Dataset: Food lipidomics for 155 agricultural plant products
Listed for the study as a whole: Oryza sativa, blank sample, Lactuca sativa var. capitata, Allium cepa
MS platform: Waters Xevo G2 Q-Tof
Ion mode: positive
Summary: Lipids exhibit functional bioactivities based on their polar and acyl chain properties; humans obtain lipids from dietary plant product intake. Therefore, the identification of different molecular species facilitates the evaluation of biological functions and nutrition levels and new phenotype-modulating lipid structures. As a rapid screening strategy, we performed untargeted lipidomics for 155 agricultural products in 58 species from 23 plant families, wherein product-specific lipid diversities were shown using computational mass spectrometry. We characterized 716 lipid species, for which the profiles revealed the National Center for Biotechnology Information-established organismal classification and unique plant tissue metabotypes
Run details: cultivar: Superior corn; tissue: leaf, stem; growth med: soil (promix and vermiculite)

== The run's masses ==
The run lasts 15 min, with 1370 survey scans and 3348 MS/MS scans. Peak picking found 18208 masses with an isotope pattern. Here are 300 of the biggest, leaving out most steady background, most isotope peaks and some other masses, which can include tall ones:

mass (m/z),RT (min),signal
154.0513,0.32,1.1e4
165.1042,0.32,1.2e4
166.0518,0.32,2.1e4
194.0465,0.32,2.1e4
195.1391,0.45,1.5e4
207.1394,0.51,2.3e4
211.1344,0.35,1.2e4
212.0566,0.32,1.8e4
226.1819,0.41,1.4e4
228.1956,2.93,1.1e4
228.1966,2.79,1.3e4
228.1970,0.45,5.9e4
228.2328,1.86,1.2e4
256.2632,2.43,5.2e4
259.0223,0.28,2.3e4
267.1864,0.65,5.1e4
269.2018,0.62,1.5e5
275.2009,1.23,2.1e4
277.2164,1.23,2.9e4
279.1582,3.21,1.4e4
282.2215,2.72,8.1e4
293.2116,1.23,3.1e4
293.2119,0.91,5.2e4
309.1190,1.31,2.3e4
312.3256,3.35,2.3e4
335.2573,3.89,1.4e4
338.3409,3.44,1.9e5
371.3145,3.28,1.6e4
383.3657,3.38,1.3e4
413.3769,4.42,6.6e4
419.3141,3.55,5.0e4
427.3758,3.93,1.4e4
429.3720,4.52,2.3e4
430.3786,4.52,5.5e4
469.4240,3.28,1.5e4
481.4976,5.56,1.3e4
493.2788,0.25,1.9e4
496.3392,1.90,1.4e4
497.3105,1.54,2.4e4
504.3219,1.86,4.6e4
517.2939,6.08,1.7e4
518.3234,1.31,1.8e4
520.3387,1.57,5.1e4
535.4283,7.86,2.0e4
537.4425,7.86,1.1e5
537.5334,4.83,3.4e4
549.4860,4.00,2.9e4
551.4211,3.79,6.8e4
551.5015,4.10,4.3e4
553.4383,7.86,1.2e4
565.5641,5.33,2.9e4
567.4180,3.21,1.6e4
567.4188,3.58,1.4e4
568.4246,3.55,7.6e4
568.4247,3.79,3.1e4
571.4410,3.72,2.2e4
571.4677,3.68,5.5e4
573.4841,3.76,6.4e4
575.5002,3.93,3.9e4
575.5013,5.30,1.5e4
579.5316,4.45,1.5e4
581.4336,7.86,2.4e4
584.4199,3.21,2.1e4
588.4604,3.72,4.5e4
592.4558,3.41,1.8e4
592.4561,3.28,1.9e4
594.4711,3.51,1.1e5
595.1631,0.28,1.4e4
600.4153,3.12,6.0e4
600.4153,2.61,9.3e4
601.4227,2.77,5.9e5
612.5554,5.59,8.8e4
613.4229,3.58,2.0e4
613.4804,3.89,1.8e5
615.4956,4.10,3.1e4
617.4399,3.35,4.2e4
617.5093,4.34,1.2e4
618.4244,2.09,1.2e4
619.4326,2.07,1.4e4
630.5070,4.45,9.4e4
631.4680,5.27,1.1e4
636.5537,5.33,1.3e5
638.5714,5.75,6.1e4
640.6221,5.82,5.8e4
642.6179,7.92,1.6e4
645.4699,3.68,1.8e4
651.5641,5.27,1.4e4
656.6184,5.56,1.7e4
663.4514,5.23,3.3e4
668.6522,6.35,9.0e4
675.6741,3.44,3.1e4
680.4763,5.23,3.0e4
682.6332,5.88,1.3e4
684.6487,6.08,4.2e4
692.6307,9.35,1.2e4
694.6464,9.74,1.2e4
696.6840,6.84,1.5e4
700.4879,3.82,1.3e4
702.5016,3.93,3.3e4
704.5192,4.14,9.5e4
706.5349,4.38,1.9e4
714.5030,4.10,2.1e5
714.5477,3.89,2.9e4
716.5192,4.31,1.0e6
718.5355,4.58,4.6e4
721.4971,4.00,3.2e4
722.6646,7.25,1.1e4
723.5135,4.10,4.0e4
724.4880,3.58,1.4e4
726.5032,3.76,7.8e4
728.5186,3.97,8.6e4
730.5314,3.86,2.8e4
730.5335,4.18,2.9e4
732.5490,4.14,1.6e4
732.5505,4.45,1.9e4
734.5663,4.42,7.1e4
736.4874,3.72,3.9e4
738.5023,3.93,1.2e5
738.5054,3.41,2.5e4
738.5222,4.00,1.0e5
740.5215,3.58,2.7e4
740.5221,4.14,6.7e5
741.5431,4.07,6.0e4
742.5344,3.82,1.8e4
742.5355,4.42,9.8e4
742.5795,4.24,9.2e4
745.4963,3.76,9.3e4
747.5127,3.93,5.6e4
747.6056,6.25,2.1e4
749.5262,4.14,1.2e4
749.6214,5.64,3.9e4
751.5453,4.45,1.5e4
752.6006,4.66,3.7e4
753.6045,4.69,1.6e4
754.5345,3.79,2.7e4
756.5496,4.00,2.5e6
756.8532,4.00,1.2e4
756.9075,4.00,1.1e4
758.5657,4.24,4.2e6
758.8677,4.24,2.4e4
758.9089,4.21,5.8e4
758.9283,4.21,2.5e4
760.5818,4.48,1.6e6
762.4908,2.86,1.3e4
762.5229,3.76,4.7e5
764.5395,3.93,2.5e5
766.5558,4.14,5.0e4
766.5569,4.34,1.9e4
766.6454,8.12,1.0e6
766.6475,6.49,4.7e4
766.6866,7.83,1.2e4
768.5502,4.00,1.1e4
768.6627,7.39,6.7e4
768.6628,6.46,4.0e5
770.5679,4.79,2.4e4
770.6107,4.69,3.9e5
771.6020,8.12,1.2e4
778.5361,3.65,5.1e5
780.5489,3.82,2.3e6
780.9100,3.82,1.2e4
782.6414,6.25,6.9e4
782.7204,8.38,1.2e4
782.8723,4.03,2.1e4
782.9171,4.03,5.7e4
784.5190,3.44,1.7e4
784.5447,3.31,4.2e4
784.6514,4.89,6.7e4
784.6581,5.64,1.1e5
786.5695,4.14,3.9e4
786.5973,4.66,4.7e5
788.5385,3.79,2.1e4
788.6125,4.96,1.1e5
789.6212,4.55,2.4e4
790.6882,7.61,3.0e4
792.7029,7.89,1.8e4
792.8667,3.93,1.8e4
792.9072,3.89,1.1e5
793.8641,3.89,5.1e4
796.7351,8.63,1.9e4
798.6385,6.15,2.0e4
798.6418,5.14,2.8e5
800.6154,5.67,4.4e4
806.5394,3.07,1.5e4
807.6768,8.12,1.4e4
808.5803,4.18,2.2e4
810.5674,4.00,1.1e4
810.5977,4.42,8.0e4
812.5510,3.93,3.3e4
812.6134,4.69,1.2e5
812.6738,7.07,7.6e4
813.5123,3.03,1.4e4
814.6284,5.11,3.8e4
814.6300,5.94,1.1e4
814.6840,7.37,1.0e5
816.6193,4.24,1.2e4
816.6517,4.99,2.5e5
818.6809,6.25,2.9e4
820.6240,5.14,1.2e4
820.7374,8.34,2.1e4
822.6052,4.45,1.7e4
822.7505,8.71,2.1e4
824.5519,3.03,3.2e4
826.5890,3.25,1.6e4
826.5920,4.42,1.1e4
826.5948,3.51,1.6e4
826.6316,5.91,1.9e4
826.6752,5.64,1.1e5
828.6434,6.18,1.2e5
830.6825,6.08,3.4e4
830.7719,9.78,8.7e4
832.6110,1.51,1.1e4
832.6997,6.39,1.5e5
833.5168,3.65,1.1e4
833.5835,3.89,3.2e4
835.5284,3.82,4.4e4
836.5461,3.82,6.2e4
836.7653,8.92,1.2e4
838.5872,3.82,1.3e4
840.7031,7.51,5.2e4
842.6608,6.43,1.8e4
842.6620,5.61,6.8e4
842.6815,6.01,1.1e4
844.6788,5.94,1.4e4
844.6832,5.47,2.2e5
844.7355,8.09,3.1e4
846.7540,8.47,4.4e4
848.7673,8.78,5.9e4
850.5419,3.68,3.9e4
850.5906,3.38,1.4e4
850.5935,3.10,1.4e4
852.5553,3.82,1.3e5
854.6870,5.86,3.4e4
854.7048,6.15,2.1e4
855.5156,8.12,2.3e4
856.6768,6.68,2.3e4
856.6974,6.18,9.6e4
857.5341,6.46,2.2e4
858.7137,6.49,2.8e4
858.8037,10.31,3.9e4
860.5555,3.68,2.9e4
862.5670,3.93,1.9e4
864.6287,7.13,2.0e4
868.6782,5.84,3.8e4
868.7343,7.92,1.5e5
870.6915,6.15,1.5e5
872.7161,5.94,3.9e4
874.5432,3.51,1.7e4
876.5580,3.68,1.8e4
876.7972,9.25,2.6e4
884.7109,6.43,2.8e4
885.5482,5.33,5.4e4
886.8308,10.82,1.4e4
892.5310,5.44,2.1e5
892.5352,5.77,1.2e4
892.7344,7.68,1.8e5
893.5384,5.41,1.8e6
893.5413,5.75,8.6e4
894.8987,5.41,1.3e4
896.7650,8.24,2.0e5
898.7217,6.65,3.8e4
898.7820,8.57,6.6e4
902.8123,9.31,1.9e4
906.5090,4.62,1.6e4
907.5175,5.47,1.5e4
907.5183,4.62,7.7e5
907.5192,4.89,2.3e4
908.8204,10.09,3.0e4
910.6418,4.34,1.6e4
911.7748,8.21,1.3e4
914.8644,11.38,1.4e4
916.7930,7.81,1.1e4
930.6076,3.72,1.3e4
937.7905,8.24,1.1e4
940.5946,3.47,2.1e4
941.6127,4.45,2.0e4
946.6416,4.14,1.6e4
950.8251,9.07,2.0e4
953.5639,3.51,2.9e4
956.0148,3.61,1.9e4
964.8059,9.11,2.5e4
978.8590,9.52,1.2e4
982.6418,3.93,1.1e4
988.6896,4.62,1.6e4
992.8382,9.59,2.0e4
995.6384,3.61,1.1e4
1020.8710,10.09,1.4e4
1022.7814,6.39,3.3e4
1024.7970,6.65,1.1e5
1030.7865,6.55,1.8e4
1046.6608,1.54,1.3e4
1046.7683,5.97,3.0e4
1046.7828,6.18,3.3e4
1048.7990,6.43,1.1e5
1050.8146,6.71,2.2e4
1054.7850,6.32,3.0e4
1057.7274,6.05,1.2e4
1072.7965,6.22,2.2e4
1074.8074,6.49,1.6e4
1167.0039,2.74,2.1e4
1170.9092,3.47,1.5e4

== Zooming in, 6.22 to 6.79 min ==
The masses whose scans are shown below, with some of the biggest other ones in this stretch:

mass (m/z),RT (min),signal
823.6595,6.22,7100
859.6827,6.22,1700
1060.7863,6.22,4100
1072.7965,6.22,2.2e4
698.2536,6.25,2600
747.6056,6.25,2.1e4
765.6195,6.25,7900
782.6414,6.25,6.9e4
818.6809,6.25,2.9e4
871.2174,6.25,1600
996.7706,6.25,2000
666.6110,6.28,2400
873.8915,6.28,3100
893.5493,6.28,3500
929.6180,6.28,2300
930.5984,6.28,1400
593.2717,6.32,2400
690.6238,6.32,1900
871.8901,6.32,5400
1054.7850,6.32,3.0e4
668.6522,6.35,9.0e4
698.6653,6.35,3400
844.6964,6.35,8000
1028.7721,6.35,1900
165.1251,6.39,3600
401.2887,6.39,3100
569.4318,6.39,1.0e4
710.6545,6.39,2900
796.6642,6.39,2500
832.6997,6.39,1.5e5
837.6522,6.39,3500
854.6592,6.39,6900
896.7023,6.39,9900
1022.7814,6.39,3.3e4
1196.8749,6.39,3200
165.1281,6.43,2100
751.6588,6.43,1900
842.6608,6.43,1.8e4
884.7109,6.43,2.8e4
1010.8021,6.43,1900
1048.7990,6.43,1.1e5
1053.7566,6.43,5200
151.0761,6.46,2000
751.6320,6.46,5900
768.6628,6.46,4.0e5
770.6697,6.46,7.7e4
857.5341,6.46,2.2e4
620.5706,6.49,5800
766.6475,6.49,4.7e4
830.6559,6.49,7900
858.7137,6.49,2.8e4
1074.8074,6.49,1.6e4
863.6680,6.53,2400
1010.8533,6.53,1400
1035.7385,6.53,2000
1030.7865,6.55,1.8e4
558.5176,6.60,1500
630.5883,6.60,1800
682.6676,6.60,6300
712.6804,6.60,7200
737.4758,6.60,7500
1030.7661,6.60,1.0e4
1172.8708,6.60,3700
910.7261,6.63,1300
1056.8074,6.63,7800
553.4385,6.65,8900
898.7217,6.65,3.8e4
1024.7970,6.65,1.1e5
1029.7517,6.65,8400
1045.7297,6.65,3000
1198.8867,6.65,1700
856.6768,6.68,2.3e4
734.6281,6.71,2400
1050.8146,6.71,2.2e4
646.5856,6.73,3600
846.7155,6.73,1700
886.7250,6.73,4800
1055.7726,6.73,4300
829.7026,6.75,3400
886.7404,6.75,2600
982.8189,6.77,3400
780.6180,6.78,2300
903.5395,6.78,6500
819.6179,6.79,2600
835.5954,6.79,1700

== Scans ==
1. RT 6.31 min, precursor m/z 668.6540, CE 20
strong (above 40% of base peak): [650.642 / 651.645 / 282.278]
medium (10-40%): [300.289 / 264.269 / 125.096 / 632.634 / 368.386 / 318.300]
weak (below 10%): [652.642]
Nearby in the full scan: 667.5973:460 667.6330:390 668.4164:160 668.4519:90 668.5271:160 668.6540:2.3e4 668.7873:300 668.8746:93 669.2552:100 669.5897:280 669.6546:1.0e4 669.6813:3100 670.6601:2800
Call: Probably Cer 42:0;O3, C42H85NO4, as [M+H]+. (p = 0.76)

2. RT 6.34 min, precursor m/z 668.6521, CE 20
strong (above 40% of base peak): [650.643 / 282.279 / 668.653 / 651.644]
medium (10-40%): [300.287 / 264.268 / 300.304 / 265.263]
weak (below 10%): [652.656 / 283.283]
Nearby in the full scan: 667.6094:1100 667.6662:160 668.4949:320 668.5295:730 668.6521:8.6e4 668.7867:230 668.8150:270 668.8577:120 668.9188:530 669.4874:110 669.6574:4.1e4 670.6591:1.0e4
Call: Tentatively the lipid Cer 42:0;O3 (C42H85NO4, [M+H]+). A better scan would help confirm this. (p = 0.51)

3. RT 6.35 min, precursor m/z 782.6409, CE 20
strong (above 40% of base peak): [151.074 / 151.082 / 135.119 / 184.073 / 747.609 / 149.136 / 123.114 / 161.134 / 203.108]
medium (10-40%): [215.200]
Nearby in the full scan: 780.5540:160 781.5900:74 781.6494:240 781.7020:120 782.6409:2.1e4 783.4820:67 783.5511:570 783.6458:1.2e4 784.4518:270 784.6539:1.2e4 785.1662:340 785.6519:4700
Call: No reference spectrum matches. No confident formula. Mass differences fit H2O + NH3 to 747.609.

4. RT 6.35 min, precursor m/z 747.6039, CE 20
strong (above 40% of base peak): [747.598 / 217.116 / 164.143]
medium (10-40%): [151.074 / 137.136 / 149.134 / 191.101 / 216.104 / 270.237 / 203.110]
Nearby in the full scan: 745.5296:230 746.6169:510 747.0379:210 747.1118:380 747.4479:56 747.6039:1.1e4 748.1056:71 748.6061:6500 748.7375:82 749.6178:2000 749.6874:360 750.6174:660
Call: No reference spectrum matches. No confident formula. Small ions: 164.143 C11H18N+.

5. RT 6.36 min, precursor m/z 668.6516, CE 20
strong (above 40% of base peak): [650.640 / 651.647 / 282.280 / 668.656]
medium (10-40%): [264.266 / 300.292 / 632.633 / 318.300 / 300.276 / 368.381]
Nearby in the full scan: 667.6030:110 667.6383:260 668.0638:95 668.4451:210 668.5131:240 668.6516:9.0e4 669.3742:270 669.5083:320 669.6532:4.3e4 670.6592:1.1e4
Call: Composition C42H86NO4+; not identified further. A better scan would help confirm this.

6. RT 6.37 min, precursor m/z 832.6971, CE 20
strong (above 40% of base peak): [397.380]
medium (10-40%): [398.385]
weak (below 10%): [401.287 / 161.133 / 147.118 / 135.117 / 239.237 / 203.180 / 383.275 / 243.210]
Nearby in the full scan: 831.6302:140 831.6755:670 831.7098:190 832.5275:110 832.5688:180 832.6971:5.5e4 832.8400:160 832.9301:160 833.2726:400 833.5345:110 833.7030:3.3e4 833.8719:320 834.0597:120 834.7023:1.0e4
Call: Composition C51H94NO7+; not identified further. A better scan would help confirm this.

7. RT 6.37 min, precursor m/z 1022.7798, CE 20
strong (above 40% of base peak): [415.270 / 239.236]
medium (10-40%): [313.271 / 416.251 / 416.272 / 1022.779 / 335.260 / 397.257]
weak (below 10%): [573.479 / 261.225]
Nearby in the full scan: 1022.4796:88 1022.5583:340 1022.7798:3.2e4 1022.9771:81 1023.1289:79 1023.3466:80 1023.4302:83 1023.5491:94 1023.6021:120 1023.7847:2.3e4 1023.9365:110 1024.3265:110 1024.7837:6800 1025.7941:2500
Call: Tentatively CCC=CCC=CCC=CCCCCCCCC(=O)OCC(COC1OC(C(=O)O)C(O)C(O)C1OC(=O)CCCCCCCCCCCCCCC)OC(=O)CCCCCCCCCCCCCCC or a related isomer (C59H104O12, [M+NH4]+). (p = 0.61)

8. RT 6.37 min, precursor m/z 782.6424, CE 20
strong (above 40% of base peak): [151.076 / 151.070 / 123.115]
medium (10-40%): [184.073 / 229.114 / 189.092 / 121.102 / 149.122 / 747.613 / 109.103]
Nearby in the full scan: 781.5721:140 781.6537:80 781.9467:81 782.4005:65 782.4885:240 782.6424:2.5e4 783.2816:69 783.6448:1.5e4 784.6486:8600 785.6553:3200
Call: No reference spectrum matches. No confident formula. Small ions: 151.076 C9H11O2+, 121.102 C9H13+.

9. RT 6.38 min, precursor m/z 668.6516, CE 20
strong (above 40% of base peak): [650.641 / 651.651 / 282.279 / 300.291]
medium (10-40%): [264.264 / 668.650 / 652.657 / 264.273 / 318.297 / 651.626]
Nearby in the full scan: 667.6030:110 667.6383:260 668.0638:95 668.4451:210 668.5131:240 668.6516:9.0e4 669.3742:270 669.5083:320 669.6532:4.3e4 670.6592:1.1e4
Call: Probably Cer 42:0;O3, C42H85NO4, as [M+H]+. (p = 0.75)

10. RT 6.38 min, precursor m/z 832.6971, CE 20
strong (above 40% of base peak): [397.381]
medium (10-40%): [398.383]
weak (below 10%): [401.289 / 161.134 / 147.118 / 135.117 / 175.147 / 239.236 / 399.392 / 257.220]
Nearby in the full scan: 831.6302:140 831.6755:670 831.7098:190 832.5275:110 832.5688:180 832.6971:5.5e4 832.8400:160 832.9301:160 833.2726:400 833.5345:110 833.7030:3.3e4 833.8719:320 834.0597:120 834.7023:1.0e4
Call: Level 2: Sitoindoside I | C51H90O7 | [M+NH4]+ | CCCCCCCCCCCCCCCC(=O)OCC1OC(OC2CCC3(C)C(=CCC4C3CCC3(C)C(C(C)CCC(CC)C(C)C)CCC43)C2)C(O)C(O)C1O Branching and double-bond position are not determined by this spectrum.

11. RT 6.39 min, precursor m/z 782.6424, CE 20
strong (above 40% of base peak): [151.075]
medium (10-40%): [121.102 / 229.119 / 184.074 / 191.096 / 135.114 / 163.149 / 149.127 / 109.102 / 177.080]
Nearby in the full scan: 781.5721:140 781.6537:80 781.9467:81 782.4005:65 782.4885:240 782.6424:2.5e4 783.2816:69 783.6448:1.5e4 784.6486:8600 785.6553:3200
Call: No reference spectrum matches. No confident formula. Small ions: 163.149 C12H19+.

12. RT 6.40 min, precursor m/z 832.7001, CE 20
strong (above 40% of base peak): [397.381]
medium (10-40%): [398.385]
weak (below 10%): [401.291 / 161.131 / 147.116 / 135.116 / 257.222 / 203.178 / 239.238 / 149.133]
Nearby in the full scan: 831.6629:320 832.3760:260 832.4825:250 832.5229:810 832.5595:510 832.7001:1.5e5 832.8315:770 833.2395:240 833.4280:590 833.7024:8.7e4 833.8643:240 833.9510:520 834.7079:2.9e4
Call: [M+NH4]+, C51H90O7, CCCCCCCCCCCCCCCC(=O)OCC1OC(OC2CCC3(C)C(=CCC4C3CCC3(C)C(C(C)CCC(CC)C(C)C)CCC43)C2)C(O)C(O)C1O, Sitoindoside I [level 2] Branching and double-bond position are not determined by this spectrum.

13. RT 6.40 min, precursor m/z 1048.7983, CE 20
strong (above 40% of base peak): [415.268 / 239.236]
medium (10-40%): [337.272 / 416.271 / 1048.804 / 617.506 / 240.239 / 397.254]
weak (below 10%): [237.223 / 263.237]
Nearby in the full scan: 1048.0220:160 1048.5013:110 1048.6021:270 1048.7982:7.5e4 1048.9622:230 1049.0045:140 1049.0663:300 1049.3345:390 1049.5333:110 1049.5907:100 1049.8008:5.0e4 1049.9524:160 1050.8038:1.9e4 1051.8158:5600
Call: Tentatively CCCCCC=CCC=CCCCCCCCC(=O)OCC(COC1OC(C(=O)O)C(O)C(O)C1OC(=O)CCCCCCCCCCCCCCC)OC(=O)CCCCCCCC=CCC=CCCCCC or a related isomer (C61H106O12, [M+NH4]+). (p = 0.63)

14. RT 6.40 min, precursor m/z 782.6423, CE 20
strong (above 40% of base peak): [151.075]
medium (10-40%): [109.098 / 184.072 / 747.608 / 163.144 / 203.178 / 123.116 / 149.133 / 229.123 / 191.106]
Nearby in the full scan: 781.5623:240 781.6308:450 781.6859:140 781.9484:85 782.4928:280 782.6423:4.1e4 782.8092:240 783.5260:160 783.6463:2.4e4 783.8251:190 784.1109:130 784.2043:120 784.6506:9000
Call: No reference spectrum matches. No confident formula. Mass differences fit H2O + NH3 to 747.608. Small ions: 163.144 C7H19N2O2+, 149.133 C11H17+, 123.116 C9H15+.

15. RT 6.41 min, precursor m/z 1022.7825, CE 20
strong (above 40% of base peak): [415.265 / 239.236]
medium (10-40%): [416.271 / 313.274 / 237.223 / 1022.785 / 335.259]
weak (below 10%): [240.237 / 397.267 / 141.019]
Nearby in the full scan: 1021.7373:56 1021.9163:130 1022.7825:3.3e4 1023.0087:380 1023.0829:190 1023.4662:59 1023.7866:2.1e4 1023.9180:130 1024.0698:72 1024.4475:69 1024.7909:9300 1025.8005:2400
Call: Tentatively CCC=CCC=CCC=CCCCCCCCC(=O)OCC(COC1OC(C(=O)O)C(O)C(O)C1OC(=O)CCCCCCCCCCCCCCC)OC(=O)CCCCCCCCCCCCCCC or a related isomer (C59H104O12, [M+NH4]+). (p = 0.61)

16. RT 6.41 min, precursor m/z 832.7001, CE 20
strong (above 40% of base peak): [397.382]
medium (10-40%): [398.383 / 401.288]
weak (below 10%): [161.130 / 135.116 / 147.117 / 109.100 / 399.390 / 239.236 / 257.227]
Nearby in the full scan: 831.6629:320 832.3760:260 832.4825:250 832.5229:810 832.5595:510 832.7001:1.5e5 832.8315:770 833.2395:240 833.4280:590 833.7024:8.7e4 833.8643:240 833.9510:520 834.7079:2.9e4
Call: [M+NH4]+ of Sitoindoside I (C51H90O7); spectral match. CCCCCCCCCCCCCCCC(=O)OCC1OC(OC2CCC3(C)C(=CCC4C3CCC3(C)C(C(C)CCC(CC)C(C)C)CCC43)C2)C(O)C(O)C1O Chain, branch and double-bond positions are not determined.

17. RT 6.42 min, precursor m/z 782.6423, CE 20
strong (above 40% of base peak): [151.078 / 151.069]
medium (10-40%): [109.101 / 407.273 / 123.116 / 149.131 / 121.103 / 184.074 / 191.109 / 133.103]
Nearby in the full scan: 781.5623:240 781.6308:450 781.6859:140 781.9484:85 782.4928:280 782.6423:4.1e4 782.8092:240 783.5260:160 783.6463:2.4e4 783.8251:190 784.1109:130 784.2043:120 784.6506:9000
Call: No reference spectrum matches. No confident formula. Small ions: 123.116 C9H15+, 109.101 C8H13+.

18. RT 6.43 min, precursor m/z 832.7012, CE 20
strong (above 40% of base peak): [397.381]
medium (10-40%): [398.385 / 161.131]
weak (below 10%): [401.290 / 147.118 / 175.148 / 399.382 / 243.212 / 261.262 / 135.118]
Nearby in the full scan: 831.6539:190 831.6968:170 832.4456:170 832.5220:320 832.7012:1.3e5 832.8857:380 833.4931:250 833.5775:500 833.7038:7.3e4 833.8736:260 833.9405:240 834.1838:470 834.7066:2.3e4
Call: Sitoindoside I, C51H90O7, [M+NH4]+, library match (level 2). SMILES CCCCCCCCCCCCCCCC(=O)OCC1OC(OC2CCC3(C)C(=CCC4C3CCC3(C)C(C(C)CCC(CC)C(C)C)CCC43)C2)C(O)C(O)C1O Chain, branch and double-bond positions are not determined.

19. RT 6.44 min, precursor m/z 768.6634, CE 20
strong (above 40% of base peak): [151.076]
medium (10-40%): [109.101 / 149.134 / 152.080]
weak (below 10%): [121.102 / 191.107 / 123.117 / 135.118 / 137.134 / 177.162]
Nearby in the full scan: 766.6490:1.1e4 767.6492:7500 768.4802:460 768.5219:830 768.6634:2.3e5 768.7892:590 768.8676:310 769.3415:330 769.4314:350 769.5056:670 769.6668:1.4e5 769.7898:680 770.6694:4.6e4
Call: C53H86NO2+; most likely C53H82O2 as [M+NH4]+. No structure assigned. (p = 0.92).
Structure candidates for C53H82O2 [M+NH4]+, most likely first: plastochromanol 8, CC(C)=CCCC(C)=CCCC(C)=CCCC(C)=CCCC(C)=CCCC(C)=CCCC(C)=CCCC(C)=CCCC1(C)CCc2cc(O)c(C)c(C)c2O1 19%; plastoquinol-9, CC(C)=CCCC(C)=CCCC(C)=CCCC(C)=CCCC(C)=CCCC(C)=CCCC(C)=CCCC(C)=CCCC(C)=CCc1cc(O)c(C)c(C)c1O 12%; none of these 69%

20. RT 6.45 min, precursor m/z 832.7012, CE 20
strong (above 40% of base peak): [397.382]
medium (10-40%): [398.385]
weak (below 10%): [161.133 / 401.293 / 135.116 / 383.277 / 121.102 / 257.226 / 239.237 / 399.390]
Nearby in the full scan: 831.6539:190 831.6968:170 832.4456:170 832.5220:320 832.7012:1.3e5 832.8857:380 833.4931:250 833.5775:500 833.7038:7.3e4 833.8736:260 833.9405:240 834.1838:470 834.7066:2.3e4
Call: [M+NH4]+ of Sitoindoside I (C51H90O7); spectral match. CCCCCCCCCCCCCCCC(=O)OCC1OC(OC2CCC3(C)C(=CCC4C3CCC3(C)C(C(C)CCC(CC)C(C)C)CCC43)C2)C(O)C(O)C1O The spectrum does not place double bonds or branches.

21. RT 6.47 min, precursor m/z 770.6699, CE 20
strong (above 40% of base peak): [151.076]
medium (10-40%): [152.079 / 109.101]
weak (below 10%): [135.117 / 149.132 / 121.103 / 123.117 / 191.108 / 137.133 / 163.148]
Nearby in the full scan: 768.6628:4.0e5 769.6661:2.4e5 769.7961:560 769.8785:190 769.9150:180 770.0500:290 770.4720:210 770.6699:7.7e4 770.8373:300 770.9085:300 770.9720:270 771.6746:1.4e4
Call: C53H86NO2+; most likely C53H82O2 as [M+NH4]+. No structure assigned. What was isolated is the M+2 isotope of that ion. (p = 0.79)

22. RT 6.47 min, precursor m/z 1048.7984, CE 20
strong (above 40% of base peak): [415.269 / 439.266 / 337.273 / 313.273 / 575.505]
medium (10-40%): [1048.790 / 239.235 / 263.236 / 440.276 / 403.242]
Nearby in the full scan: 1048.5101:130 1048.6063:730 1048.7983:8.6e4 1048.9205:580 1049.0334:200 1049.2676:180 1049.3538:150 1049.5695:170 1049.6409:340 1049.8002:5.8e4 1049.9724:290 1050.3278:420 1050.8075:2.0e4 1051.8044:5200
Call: Composition C61H110NO12+; not identified further. (p = 0.93) Class: Organooxygen compounds.

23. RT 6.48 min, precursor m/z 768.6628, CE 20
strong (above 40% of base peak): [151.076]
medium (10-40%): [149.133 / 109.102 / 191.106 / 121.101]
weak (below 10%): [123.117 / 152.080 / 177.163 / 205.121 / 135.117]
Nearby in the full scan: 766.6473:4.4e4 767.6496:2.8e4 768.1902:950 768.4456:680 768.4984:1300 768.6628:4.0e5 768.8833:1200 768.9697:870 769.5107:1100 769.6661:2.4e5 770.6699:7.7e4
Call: C53H86NO2+; most likely C53H82O2 as [M+NH4]+. No structure assigned. (p = 0.92). Class: Prenol lipids.
Structure candidates for C53H82O2 [M+NH4]+, most likely first: plastochromanol 8, CC(C)=CCCC(C)=CCCC(C)=CCCC(C)=CCCC(C)=CCCC(C)=CCCC(C)=CCCC(C)=CCCC1(C)CCc2cc(O)c(C)c(C)c2O1 19%; plastoquinol-9, CC(C)=CCCC(C)=CCCC(C)=CCCC(C)=CCCC(C)=CCCC(C)=CCCC(C)=CCCC(C)=CCCC(C)=CCc1cc(O)c(C)c(C)c1O 12%; none of these 69%

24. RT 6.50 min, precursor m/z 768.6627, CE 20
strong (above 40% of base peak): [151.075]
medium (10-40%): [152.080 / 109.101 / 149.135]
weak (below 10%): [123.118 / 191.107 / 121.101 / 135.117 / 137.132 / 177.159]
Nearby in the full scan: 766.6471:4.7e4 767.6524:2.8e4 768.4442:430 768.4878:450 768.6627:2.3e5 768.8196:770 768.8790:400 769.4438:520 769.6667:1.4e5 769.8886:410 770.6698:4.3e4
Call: C53H86NO2+; most likely C53H82O2 as [M+NH4]+. No structure assigned. (p = 0.92). Class: Prenol lipids.
Structure candidates for C53H82O2 [M+NH4]+, most likely first: plastochromanol 8, CC(C)=CCCC(C)=CCCC(C)=CCCC(C)=CCCC(C)=CCCC(C)=CCCC(C)=CCCC(C)=CCCC1(C)CCc2cc(O)c(C)c(C)c2O1 19%; plastoquinol-9, CC(C)=CCCC(C)=CCCC(C)=CCCC(C)=CCCC(C)=CCCC(C)=CCCC(C)=CCCC(C)=CCCC(C)=CCc1cc(O)c(C)c(C)c1O 12%; none of these 69%

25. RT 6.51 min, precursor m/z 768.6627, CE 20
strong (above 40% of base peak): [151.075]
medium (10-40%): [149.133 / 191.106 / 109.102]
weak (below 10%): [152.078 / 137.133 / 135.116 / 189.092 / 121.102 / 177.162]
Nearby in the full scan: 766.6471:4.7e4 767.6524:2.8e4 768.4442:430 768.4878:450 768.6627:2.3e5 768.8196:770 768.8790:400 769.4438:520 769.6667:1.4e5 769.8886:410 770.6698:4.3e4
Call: C53H86NO2+; most likely C53H82O2 as [M+NH4]+. No structure assigned. (p = 0.91).
Structure candidates for C53H82O2 [M+NH4]+, most likely first: plastochromanol 8, CC(C)=CCCC(C)=CCCC(C)=CCCC(C)=CCCC(C)=CCCC(C)=CCCC(C)=CCCC(C)=CCCC1(C)CCc2cc(O)c(C)c(C)c2O1 19%; plastoquinol-9, CC(C)=CCCC(C)=CCCC(C)=CCCC(C)=CCCC(C)=CCCC(C)=CCCC(C)=CCCC(C)=CCCC(C)=CCc1cc(O)c(C)c(C)c1O 12%; none of these 69%

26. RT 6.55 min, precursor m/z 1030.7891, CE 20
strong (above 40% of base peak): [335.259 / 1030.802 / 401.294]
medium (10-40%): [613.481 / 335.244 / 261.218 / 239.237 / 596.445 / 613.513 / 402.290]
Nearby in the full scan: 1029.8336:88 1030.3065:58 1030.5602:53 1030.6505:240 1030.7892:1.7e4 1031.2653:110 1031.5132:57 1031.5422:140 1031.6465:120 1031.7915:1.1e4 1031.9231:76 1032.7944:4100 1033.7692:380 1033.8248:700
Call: Composition C61H108NO11+; not identified further. This ion alone may not settle the call. (p = 0.91)

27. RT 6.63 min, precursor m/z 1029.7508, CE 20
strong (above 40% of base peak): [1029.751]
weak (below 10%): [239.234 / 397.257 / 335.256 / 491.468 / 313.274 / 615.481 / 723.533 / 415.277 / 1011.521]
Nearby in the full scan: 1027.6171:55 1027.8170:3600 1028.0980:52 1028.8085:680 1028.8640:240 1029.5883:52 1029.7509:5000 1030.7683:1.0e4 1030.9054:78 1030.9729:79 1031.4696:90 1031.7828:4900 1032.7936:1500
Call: Composition C59H106NaO12+; not identified further. This ion alone may not settle the call.

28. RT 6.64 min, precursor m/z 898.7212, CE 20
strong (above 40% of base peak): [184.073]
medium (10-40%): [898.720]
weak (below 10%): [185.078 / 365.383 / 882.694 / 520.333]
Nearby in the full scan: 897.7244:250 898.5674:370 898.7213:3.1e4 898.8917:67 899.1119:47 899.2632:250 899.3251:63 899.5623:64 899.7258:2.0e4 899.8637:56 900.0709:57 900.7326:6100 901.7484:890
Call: [M+H]+ of PC 44:2, C52H100NO8P (rule-based lipid annotation).

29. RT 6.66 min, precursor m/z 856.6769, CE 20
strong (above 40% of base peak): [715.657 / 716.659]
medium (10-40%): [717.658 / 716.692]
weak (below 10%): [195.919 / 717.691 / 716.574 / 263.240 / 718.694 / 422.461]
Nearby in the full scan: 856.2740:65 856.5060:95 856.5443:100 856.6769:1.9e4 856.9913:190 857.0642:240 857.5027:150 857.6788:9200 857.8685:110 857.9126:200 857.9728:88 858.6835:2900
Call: Fragments are those of a phosphatidylethanolamine. Mass fits PE 44:2, C49H94NO8P, as [M+H]+.

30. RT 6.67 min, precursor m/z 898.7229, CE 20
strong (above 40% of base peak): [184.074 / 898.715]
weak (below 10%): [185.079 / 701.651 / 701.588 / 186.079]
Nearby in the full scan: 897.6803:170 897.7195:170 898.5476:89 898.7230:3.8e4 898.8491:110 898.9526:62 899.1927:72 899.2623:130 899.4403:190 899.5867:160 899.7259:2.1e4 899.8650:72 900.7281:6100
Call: PC 44:2, C52H100NO8P, [M+H]+; phosphatidylcholine by its class-specific fragments.

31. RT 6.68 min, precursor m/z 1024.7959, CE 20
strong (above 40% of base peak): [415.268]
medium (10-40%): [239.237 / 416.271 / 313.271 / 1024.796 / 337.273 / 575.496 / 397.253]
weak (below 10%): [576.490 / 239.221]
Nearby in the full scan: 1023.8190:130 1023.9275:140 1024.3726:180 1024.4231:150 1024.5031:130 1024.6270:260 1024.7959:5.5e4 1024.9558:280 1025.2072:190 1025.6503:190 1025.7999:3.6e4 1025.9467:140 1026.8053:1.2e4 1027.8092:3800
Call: Comes out with scan 27, and the two masses fit one molecule, C59H106O12, as [M+Na]+ there and [M+NH4]+ here. So this ion is probably C59H110NO12+.
Structure candidates for C59H106O12 [M+NH4]+, most likely first: CCCCCC=CCC=CCCCCCCCC(=O)OCC(COC1OC(C(=O)O)C(O)C(O)C1OC(=O)CCCCCCCCCCCCCCC)OC(=O)CCCCCCCCCCCCCCC 50%; CCCCCC=CCC=CCCCCCCCC(=O)OC(COC(=O)CCCCCCCCCCCCCCC)COC1OC(C(=O)O)C(O)C(O)C1OC(=O)CCCCCCCCCCCCCCC (in silico) 3%; none of these 47%

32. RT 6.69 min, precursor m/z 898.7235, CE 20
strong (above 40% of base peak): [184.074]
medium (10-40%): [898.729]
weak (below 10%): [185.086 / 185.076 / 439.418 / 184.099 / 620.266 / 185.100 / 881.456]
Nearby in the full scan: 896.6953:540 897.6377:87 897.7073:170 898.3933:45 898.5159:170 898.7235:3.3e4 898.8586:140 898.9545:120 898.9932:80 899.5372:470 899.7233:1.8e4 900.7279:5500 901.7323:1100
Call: PC 44:2, C52H100NO8P, [M+H]+; phosphatidylcholine by its class-specific fragments.

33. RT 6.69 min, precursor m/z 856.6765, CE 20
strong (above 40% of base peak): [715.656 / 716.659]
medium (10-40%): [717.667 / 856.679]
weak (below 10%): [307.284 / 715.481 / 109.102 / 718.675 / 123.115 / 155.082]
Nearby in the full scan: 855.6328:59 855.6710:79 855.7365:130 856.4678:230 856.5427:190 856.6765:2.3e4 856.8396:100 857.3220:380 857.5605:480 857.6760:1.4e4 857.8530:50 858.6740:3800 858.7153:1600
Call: Fragments are those of a phosphatidylethanolamine. Mass fits PE 44:2, C49H94NO8P, as [M+H]+.

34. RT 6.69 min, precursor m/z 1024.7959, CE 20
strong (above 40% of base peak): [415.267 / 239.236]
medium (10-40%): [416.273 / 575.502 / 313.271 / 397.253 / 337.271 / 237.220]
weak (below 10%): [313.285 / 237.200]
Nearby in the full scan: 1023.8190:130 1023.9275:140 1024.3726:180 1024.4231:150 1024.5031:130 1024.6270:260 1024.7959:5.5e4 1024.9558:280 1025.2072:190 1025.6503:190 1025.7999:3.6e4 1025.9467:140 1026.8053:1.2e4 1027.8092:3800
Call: Elutes with scan 27, and the two masses fit one molecule, C59H106O12, as [M+Na]+ there and [M+NH4]+ here. The ion is then C59H110NO12+.
Structure candidates for C59H106O12 [M+NH4]+, most likely first: CCCCCC=CCC=CCCCCCCCC(=O)OCC(COC1OC(C(=O)O)C(O)C(O)C1OC(=O)CCCCCCCCCCCCCCC)OC(=O)CCCCCCCCCCCCCCC 50%; CCCCCC=CCC=CCCCCCCCC(=O)OC(COC(=O)CCCCCCCCCCCCCCC)COC1OC(C(=O)O)C(O)C(O)C1OC(=O)CCCCCCCCCCCCCCC (in silico) 3%; none of these 47%

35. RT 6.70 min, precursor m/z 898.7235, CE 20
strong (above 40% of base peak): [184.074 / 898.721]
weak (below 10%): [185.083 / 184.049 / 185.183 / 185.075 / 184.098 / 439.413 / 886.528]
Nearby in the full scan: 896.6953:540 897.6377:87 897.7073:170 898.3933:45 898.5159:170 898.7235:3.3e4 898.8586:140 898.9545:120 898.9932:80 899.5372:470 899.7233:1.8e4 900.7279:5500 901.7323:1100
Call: Lipid: PC 44:2 (C52H100NO8P, [M+H]+).

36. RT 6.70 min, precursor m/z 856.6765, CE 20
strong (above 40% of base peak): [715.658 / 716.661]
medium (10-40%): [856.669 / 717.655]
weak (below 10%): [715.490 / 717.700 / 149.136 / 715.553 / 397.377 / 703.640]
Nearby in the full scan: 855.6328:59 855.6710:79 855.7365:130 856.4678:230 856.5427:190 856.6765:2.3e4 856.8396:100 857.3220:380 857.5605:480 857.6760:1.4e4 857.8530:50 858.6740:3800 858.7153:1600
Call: Level 3: PE 44:2 | C49H94NO8P | [M+H]+. Only the total of carbons and double bonds is known.

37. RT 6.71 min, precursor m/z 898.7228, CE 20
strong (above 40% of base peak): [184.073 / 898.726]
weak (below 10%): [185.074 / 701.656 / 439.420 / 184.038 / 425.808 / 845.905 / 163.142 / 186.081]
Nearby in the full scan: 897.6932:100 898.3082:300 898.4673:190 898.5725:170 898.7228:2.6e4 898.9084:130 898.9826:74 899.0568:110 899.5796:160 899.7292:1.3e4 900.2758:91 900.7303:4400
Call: Fragments are those of a phosphatidylcholine. Mass fits PC 44:2, C52H100NO8P, as [M+H]+.

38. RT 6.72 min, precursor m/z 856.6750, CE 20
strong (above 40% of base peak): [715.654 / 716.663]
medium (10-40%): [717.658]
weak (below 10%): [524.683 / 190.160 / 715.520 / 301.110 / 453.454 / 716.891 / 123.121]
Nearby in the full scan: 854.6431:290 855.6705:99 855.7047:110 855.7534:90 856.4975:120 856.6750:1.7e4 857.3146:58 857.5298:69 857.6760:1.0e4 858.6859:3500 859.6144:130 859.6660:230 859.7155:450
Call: Fragments are those of a phosphatidylethanolamine. Mass fits PE 44:2, C49H94NO8P, as [M+H]+.

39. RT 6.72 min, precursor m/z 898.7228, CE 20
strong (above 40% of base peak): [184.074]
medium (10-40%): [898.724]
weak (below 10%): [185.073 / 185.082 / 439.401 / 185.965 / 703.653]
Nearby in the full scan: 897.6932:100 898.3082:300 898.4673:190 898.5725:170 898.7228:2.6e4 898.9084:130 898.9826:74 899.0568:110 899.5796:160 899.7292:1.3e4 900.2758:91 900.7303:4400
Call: Level 3: PC 44:2 | C52H100NO8P | [M+H]+.

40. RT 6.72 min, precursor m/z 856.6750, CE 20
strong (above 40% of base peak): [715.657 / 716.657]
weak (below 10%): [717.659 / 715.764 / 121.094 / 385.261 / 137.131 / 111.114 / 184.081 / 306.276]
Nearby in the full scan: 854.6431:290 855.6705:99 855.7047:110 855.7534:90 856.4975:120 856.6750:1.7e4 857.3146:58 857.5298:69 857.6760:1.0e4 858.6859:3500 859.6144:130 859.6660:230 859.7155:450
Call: Lipid: PE 44:2 (C49H94NO8P, [M+H]+). Only the total of carbons and double bonds is known.

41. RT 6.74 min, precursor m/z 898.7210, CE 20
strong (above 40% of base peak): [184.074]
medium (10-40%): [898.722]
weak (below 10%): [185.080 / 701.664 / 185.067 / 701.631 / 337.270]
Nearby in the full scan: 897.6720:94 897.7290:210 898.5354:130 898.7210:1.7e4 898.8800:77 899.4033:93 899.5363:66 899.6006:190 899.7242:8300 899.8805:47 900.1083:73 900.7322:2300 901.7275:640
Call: Lipid: PC 44:2 (C52H100NO8P, [M+H]+).

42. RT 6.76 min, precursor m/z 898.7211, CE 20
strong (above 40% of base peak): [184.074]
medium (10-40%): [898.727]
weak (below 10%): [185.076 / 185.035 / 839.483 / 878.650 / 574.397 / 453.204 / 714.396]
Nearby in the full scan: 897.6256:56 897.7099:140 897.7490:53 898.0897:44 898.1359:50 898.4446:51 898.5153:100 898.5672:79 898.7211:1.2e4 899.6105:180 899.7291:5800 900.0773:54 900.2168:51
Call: PC 44:2, C52H100NO8P, [M+H]+; phosphatidylcholine by its class-specific fragments.

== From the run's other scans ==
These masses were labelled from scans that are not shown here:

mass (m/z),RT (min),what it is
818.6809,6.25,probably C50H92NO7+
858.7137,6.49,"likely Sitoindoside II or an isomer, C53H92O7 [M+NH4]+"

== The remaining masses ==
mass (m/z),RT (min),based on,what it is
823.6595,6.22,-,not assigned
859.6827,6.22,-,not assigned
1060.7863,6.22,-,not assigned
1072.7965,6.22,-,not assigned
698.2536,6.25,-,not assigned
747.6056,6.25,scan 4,not assigned
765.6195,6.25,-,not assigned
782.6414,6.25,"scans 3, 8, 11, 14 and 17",not assigned
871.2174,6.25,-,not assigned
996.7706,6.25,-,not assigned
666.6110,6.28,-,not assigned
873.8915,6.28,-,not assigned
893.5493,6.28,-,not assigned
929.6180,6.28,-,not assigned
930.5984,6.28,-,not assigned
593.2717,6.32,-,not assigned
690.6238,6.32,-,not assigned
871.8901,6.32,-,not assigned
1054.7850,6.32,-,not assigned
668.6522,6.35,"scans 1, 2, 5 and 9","likely Cer 42:0;O3, C42H85NO4 [M+H]+"
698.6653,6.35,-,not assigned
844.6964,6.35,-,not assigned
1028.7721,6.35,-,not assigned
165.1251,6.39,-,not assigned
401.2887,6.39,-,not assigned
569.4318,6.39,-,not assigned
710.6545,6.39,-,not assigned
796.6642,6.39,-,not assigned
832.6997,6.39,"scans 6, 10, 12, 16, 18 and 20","putatively Sitoindoside I or an isomer, C51H90O7 [M+NH4]+"
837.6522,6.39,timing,probably [M+Na]+ of the molecule that gives 832.6997 (putatively Sitoindoside I or an isomer)
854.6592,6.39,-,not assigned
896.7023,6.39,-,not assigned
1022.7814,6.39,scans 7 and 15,"tentatively CCC=CCC=CCC=CCCCCCCCC(=O)OCC(COC1OC(C(=O)O)C(O)C(O)C1OC(=O)CCCCCCCCCCCCCCC)OC(=O)CCCCCCCCCCCCCCC or an isomer, C59H104O12 [M+NH4]+"
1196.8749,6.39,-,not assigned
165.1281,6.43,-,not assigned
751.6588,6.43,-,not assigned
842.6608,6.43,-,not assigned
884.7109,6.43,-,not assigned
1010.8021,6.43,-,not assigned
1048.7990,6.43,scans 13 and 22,"tentatively CCCCCC=CCC=CCCCCCCCC(=O)OCC(COC1OC(C(=O)O)C(O)C(O)C1OC(=O)CCCCCCCCCCCCCCC)OC(=O)CCCCCCCC=CCC=CCCCCC or an isomer, C61H106O12 [M+NH4]+"
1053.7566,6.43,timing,probably [M+Na]+ of the molecule that gives 1048.7990 (C61H106O12)
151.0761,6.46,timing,probably an in-source fragment of the molecule that gives 768.6628 (C53H82O2)
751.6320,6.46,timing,probably [M+H]+ of the molecule that gives 768.6628 (C53H82O2)
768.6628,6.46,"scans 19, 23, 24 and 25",probably C53H82O2 [M+NH4]+
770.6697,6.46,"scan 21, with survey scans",probably an isotope peak of 768.6628
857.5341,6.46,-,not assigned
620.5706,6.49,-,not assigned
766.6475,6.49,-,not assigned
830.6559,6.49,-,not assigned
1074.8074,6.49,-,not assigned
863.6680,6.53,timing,probably [M+Na]+ of the molecule that gives 858.7137 (likely Sitoindoside II or an isomer)
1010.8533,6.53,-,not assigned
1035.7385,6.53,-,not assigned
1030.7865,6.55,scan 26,probably C61H108NO11+
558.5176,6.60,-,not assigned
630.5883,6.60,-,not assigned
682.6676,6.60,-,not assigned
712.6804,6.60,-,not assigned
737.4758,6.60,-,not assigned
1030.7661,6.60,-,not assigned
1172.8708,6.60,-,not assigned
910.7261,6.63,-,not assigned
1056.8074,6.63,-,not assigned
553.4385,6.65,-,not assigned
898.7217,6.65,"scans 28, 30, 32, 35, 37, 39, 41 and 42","PC 44:2, C52H100NO8P [M+H]+"
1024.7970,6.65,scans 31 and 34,probably C59H106O12 [M+NH4]+
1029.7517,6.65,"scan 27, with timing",probably [M+Na]+ of the molecule that gives 1024.7970 (C59H106O12)
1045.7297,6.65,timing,probably [M+K]+ of the molecule that gives 1024.7970 (C59H106O12)
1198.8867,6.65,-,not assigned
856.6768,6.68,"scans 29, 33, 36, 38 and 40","PE 44:2, C49H94NO8P [M+H]+"
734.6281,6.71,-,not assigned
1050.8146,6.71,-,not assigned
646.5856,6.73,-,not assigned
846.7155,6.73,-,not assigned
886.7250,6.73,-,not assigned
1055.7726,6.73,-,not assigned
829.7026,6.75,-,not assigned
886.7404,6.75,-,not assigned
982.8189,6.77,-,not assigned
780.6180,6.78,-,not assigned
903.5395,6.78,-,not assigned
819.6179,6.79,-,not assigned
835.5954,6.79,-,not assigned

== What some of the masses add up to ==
- At 6.39 min, 2 masses probably come from one molecule, putatively Sitoindoside I or an isomer (C51H90O7): 832.6997 [M+NH4]+ and 837.6522 [M+Na]+.
- At 6.43 min, 2 masses probably come from one molecule, tentatively CCCCCC=CCC=CCCCCCCCC(=O)OCC(COC1OC(C(=O)O)C(O)C(O)C1OC(=O)CCCCCCCCCCCCCCC)OC(=O)CCCCCCCC=CCC=CCCCCC or an isomer (C61H106O12): 1048.7990 [M+NH4]+ and 1053.7566 [M+Na]+.
- At 6.46 min, 3 masses probably come from one molecule, C53H82O2: 768.6628 [M+NH4]+, 751.6320 [M+H]+ and 151.0761 fragment.
- At 6.49 min, 2 masses probably come from one molecule, likely Sitoindoside II or an isomer (C53H92O7): 858.7137 [M+NH4]+ and 863.6680 [M+Na]+.
- At 6.65 min, 3 masses probably come from one molecule, C59H106O12: 1024.7970 [M+NH4]+, 1029.7517 [M+Na]+ and 1045.7297 [M+K]+.